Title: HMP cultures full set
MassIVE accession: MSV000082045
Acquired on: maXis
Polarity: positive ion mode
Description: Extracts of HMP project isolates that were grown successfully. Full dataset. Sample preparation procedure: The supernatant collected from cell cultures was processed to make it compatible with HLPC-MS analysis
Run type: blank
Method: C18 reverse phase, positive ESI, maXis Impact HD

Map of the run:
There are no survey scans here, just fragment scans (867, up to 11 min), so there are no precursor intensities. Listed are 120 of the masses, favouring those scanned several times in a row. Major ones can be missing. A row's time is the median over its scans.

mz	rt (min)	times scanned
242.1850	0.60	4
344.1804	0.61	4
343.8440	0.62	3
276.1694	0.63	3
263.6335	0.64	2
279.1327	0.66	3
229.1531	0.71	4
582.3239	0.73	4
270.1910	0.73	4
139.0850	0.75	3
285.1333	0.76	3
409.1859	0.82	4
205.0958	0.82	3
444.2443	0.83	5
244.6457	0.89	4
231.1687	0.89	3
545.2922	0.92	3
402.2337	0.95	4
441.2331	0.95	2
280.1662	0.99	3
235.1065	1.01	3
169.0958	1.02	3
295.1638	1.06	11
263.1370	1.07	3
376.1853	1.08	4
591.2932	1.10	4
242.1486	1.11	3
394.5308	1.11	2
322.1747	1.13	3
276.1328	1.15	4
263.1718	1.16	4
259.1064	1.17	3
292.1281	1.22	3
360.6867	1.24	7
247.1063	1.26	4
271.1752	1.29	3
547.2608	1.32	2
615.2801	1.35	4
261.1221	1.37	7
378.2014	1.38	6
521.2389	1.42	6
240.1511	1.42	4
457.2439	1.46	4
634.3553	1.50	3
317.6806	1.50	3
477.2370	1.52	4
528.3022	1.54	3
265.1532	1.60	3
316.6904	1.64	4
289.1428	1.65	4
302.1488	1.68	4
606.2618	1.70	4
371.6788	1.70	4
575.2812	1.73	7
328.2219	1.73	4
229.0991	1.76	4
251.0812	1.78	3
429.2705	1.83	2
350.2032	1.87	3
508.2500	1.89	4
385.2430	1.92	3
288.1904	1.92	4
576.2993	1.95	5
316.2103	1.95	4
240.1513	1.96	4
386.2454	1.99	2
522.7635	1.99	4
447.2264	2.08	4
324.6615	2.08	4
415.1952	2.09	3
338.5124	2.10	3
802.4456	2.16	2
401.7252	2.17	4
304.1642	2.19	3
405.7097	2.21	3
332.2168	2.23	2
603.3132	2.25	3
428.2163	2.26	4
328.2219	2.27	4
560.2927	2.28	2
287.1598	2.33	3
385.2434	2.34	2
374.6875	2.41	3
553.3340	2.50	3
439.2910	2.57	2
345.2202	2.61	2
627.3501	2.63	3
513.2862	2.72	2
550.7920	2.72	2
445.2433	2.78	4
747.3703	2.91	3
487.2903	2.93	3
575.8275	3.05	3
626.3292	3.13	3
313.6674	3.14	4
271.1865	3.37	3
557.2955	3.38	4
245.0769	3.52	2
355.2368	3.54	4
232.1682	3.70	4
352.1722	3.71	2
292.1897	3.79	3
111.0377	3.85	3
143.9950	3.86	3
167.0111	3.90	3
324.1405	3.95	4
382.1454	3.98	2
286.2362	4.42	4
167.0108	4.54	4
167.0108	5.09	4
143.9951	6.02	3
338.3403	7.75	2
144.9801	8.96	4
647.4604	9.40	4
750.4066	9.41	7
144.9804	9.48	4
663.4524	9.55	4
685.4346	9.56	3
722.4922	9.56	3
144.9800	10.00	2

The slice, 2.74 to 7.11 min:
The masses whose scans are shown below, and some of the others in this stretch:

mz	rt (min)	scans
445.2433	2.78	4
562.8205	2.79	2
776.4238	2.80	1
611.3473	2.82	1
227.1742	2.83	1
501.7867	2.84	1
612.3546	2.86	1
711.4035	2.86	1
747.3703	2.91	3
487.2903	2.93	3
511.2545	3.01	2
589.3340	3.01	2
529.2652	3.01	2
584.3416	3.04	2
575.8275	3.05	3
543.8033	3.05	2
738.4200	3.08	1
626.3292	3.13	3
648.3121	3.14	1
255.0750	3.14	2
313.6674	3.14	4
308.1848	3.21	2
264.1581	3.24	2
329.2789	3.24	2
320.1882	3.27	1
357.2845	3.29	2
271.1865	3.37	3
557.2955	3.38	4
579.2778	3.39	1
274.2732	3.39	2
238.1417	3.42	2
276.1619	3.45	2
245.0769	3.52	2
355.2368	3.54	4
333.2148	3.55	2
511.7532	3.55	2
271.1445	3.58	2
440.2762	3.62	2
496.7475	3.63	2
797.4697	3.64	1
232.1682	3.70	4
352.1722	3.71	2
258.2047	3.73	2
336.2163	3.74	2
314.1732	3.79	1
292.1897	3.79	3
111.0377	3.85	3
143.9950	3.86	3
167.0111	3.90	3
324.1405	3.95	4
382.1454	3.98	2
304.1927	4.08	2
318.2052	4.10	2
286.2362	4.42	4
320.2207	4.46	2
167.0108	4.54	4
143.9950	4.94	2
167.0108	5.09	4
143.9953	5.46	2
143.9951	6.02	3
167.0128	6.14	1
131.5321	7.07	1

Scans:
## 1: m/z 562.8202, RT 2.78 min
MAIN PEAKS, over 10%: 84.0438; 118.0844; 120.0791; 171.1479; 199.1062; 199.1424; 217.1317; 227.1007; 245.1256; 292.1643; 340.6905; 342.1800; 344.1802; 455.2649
By mass alone: 118.0844 C5H12NO2+, 84.0438 C4H6NO+. Possible markers: 84.0438 (glutamate or glutamine fragment). No formula scored well. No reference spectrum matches.

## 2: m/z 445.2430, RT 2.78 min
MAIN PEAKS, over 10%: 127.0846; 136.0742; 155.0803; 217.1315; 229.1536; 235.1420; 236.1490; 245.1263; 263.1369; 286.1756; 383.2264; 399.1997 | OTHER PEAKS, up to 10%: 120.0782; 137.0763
Mass differences fit C2H6O to 399.1997. No formula scored well. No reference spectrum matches.

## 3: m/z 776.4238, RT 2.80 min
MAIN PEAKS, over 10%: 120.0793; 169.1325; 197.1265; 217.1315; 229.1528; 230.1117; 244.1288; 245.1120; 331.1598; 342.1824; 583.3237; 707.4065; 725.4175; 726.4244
By mass alone: 169.1325 C9H17N2O+. No formula scored well. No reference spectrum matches.

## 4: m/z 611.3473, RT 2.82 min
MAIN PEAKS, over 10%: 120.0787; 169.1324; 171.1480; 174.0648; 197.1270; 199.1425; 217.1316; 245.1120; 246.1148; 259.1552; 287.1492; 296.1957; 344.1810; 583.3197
By mass alone: 171.1480 C9H19N2O+, 169.1324 C9H17N2O+. No formula scored well. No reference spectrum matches.

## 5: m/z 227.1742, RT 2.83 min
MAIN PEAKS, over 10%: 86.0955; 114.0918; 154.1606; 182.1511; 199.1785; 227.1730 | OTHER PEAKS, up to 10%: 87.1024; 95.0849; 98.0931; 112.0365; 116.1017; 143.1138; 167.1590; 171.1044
Ion C12H23N2O2+, likely [M+H]+ of C12H22N2O2; structure open. Confidence 0.91. Class: Carboxylic acids and derivatives. A better scan would help confirm this.
Structure candidates for C12H22N2O2 [M+H]+, most likely first: Cyclo(L-leucyl-leucyl), CC(C)CC1NC(=O)C(CC(C)C)NC1=O: 0.30 | Cyclo-(Leu-Ile), CCC(C)C1N=C(O)C(CC(C)C)N=C1O: 0.09 | cyclo(L-isoleucyl-isoleucyl), CCC(C)C1NC(=O)C(C(C)CC)NC1=O: 0.05 | other: 0.56
Assigned peaks: m/z 86.0955 C5H12N+ | m/z 95.0849 C7H11+ | m/z 182.1511 C11H20NO+ (CH3NO lost) | m/z 199.1785 C11H23N2O+ (CO lost) | m/z 227.1730 C12H23N2O2+ (precursor)

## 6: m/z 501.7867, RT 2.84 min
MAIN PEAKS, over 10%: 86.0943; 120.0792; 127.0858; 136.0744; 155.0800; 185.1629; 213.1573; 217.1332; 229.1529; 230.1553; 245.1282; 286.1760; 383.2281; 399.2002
By mass alone: 127.0858 C6H11N2O+. No formula scored well. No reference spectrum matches.

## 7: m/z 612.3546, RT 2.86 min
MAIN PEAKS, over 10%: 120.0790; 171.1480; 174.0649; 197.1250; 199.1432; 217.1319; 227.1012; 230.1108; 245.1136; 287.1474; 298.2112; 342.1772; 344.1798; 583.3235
By mass alone: 171.1480 C9H19N2O+. No formula scored well. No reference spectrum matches.

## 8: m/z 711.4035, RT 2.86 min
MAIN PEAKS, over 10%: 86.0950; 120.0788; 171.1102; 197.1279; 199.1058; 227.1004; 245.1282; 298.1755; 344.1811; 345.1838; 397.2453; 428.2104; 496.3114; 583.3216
By mass alone: 86.0950 C5H12N+. No formula scored well. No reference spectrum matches.

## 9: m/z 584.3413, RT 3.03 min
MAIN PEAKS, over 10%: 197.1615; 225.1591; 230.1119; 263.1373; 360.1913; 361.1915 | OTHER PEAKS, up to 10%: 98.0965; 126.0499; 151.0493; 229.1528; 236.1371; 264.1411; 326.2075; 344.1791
Ion C31H46N5O6+, likely [M+H]+ of C31H45N5O6; structure open. Confidence 0.92. Class: Polypeptides.
Assigned peaks: m/z 98.0965 C6H12N+ | m/z 151.0493 C7H7N2O2+ | m/z 229.1528 C11H21N2O3+ | m/z 230.1119 C9H16N3O4+ | m/z 236.1371 C12H18N3O2+ | m/z 263.1373 C14H19N2O3+ | m/z 326.2075 C21H28NO2+ | m/z 344.1791 C15H26N3O6+ | m/z 360.1913 C24H26NO2+ | m/z 361.1915 C28H25+

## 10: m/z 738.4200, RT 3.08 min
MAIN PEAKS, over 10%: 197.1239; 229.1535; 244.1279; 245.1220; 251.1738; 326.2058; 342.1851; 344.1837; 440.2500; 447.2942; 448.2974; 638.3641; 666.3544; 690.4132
Mass differences fit CH4S to 690.4132. No formula scored well. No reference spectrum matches.

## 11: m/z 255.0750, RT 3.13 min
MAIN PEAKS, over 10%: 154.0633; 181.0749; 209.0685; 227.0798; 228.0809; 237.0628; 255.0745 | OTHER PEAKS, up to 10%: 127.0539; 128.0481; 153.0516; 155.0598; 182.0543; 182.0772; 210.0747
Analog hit: 11-Hydroxycanthin-6-one | O=c1cccc2c1c1cc[nH]c3ccc(=O)n2c31 | [M+H]+ | delta +18.0106 | +H2O. (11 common, 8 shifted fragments) Ion formula C14H11N2O3+. The formula is firmer than the structure.
Assigned peaks: m/z 127.0539 C10H7+ | m/z 128.0481 C9H6N+ | m/z 154.0633 C11H8N+ | m/z 155.0598 C10H7N2+ | m/z 181.0749 C12H9N2+ (C2H2O3 lost) | m/z 209.0685 C13H9N2O+ (CH2O2 lost) | m/z 227.0798 C13H11N2O2+ (CO lost) | m/z 237.0628 C14H9N2O2+ (H2O lost) | m/z 255.0745 C14H11N2O3+ (precursor)

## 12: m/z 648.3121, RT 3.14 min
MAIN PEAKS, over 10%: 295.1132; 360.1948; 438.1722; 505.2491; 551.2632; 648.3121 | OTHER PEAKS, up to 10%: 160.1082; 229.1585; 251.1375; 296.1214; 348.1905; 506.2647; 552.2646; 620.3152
Mass differences fit CO to 620.3152. No formula scored well. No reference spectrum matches.

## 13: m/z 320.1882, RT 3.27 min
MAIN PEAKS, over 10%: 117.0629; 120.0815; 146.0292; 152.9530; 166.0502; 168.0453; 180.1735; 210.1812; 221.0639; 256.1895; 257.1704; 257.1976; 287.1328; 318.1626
Composition C15H30NO4S+; not identified further. A better scan would help confirm this.

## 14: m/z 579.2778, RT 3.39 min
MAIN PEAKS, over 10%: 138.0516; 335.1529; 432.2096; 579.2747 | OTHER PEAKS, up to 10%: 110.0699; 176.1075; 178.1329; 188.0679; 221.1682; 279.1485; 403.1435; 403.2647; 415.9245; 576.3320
Tentative composition C29H40N4NaO7+. This ion alone may not settle the call. Confidence 0.68.
Assigned peaks: m/z 110.0699 C5H8N3+ | m/z 138.0516 C5H9NNaO2+ | m/z 178.1329 C10H16N3+ | m/z 188.0679 C11H10NO2+ | m/z 579.2747 C29H40N4NaO7+ (precursor)

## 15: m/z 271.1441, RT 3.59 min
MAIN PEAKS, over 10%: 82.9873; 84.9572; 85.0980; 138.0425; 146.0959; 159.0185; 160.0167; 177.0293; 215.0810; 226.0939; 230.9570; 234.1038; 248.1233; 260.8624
Mass differences fit C4H8 to 215.0810. By mass alone: 146.0959 C10H12N+. No formula scored well. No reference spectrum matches.

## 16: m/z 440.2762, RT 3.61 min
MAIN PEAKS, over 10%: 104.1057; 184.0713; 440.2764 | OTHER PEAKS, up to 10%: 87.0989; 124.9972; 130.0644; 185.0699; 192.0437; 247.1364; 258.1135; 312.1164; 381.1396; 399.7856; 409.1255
LPC 12:0, C20H42NO7P, [M+H]+; lysophosphatidylcholine by its class-specific fragments. Branching and the place of the chain on the backbone are not determined.
Assigned peaks: m/z 104.1057 C5H14NO+ | m/z 130.0644 C9H8N+ | m/z 184.0713 C5H15NO4P+ | m/z 312.1164 C11H23NO7P+ | m/z 440.2764 C20H43NO7P+ (precursor)

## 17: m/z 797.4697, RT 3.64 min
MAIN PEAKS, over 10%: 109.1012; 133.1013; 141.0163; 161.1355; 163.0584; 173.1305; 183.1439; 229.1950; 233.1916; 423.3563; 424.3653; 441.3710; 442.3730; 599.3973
Ion C42H69O14+, likely [M+H]+ of C42H68O14; structure open. A better scan would help confirm this. Confidence 0.80.
Structure candidates for C42H68O14 [M+H]+, most likely first: Soyasaponin III, CC1(C)CC(O)C2(C)CCC3(C)C(=CCC4C5(C)CCC(OC6OC(C(=O)O)C(O)C(O)C6OC6OC(CO)C(O)C(O)C6O)C(C)(CO)C5CCC43C)C2C1: 0.31 | CC1(C)CC2C3=CCC4C5(C)CCC(OC6OC(C(=O)O)C(O)C(O)C6OC6OC(CO)C(O)C(O)C6O)C(C)(CO)C5CCC4(C)C3(C)CCC2(C)CC1O: 0.11 | other: 0.58
Assigned peaks: m/z 141.0163 C6H5O4+ | m/z 163.0584 C6H11O5+ | m/z 173.1305 C13H17+ | m/z 423.3563 C30H47O+ | m/z 424.3653 C30H48O+• | m/z 441.3710 C30H49O2+ | m/z 599.3973 C29H59O12+

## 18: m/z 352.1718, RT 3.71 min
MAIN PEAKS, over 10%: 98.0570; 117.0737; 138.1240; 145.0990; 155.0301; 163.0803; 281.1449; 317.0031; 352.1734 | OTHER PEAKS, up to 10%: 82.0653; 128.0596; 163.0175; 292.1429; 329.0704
By mass alone: 145.0990 C11H13+, 82.0653 C5H8N+. No formula scored well. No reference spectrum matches.

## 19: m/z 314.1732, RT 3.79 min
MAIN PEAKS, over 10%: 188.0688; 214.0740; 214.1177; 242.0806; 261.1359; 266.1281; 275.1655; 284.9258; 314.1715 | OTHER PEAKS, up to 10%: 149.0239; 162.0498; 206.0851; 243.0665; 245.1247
Composition C17H25NNaO3+; not identified further. This ion alone may not settle the call.

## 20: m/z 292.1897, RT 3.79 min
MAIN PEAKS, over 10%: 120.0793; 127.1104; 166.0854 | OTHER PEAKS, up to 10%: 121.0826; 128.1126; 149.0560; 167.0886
Putatively Phe-C8:0 (C17H25NO3, [M+H]+): CCCCCCCC(=O)NC(Cc1ccccc1)C(=O)O.
Assigned peaks: m/z 127.1104 C8H15O+ from *C(=O)CCCCCCC | m/z 166.0854 C9H12NO2+ from *NC(Cc1ccccc1)C(=O)O

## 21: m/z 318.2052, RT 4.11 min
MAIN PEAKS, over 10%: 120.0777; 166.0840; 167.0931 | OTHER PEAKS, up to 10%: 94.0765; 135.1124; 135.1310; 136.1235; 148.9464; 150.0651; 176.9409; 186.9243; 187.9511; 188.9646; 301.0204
Composition C19H28NO3+; not identified further. Confidence 1.00. Class: Carboxylic acids and derivatives.
Assigned peaks: m/z 166.0840 C9H12NO2+ | m/z 167.0931 C9H13NO2+•

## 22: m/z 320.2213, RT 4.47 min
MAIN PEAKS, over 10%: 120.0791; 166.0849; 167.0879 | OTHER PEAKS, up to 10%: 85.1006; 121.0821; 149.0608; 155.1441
Putatively Phe-C10:0 (C19H29NO3, [M+H]+): CCCCCCCCCC(=O)NC(Cc1ccccc1)C(=O)O A positional isomer or stereoisomer could give the same spectrum.
Assigned peaks: m/z 85.1006 C6H13+ | m/z 166.0849 C9H12NO2+ from *NC(Cc1ccccc1)C(=O)O

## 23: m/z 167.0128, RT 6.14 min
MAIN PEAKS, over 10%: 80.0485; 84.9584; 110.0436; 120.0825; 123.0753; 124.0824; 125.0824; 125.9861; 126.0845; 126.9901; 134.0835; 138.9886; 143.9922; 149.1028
Probably not a sample metabolite as such: calcium adduct ion, CaC5H7N2O2+. A better scan would help confirm this. Confidence 0.76.

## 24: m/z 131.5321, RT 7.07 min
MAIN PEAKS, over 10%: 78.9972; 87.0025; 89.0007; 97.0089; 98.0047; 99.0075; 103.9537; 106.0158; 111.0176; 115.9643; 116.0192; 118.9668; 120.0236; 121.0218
No formula scored well. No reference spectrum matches.

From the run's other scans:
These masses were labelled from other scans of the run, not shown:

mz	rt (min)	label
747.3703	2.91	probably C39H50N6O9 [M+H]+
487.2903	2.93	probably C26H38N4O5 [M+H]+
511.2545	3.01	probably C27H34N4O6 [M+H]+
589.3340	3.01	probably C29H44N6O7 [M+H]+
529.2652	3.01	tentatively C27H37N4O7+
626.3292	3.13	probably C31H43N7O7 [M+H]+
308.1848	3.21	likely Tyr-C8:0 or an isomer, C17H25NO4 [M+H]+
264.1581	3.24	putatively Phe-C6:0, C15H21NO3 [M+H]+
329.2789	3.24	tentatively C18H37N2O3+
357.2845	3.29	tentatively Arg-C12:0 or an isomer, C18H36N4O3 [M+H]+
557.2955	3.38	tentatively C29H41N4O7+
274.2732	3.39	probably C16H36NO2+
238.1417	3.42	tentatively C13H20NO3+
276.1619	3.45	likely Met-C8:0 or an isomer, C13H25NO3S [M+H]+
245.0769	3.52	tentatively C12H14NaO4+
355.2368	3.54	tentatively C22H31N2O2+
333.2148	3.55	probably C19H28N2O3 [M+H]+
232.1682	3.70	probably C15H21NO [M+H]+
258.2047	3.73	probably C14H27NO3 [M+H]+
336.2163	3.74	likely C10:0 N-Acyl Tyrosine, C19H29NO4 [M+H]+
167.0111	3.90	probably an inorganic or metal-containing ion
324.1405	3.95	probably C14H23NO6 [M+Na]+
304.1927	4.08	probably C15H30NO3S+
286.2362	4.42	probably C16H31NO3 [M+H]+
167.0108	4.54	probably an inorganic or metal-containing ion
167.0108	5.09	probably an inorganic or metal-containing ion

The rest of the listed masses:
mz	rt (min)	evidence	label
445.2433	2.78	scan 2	no label
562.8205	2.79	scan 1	no label
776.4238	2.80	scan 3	no label
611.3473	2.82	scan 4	no label
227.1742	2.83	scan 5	probably C12H22N2O2 [M+H]+
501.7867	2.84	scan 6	no label
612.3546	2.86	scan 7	no label
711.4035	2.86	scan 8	no label
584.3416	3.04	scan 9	probably C31H45N5O6 [M+H]+
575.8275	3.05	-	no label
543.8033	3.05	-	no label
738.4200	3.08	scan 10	no label
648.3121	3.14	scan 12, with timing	probably [M+Na]+ of the molecule that gives 626.3292 (C31H43N7O7)
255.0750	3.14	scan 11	C14H11N2O3+
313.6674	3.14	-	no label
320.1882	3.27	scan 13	probably C15H30NO4S+
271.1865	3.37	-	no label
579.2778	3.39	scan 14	tentatively C29H40N4NaO7+
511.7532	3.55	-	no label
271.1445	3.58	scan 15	no label
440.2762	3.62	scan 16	LPC 12:0, C20H42NO7P [M+H]+
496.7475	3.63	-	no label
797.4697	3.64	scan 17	probably C42H68O14 [M+H]+
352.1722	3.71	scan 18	no label
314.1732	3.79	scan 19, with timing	probably [M+Na]+ of the molecule that gives 292.1897 (putatively Phe-C8:0)
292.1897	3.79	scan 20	putatively Phe-C8:0, C17H25NO3 [M+H]+
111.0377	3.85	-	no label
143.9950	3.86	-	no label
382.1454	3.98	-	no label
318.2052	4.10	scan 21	C19H28NO3+
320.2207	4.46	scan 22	putatively Phe-C10:0, C19H29NO3 [M+H]+
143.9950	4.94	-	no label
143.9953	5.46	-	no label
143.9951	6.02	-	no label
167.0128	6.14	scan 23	probably a calcium adduct ion
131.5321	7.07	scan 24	no label

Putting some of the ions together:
- At 3.13 min, 2 masses probably come from one molecule, C31H43N7O7: 626.3292 [M+H]+ and 648.3121 [M+Na]+.
- At 3.79 min, 2 masses probably come from one molecule, putatively Phe-C8:0 (C17H25NO3): 292.1897 [M+H]+ and 314.1732 [M+Na]+.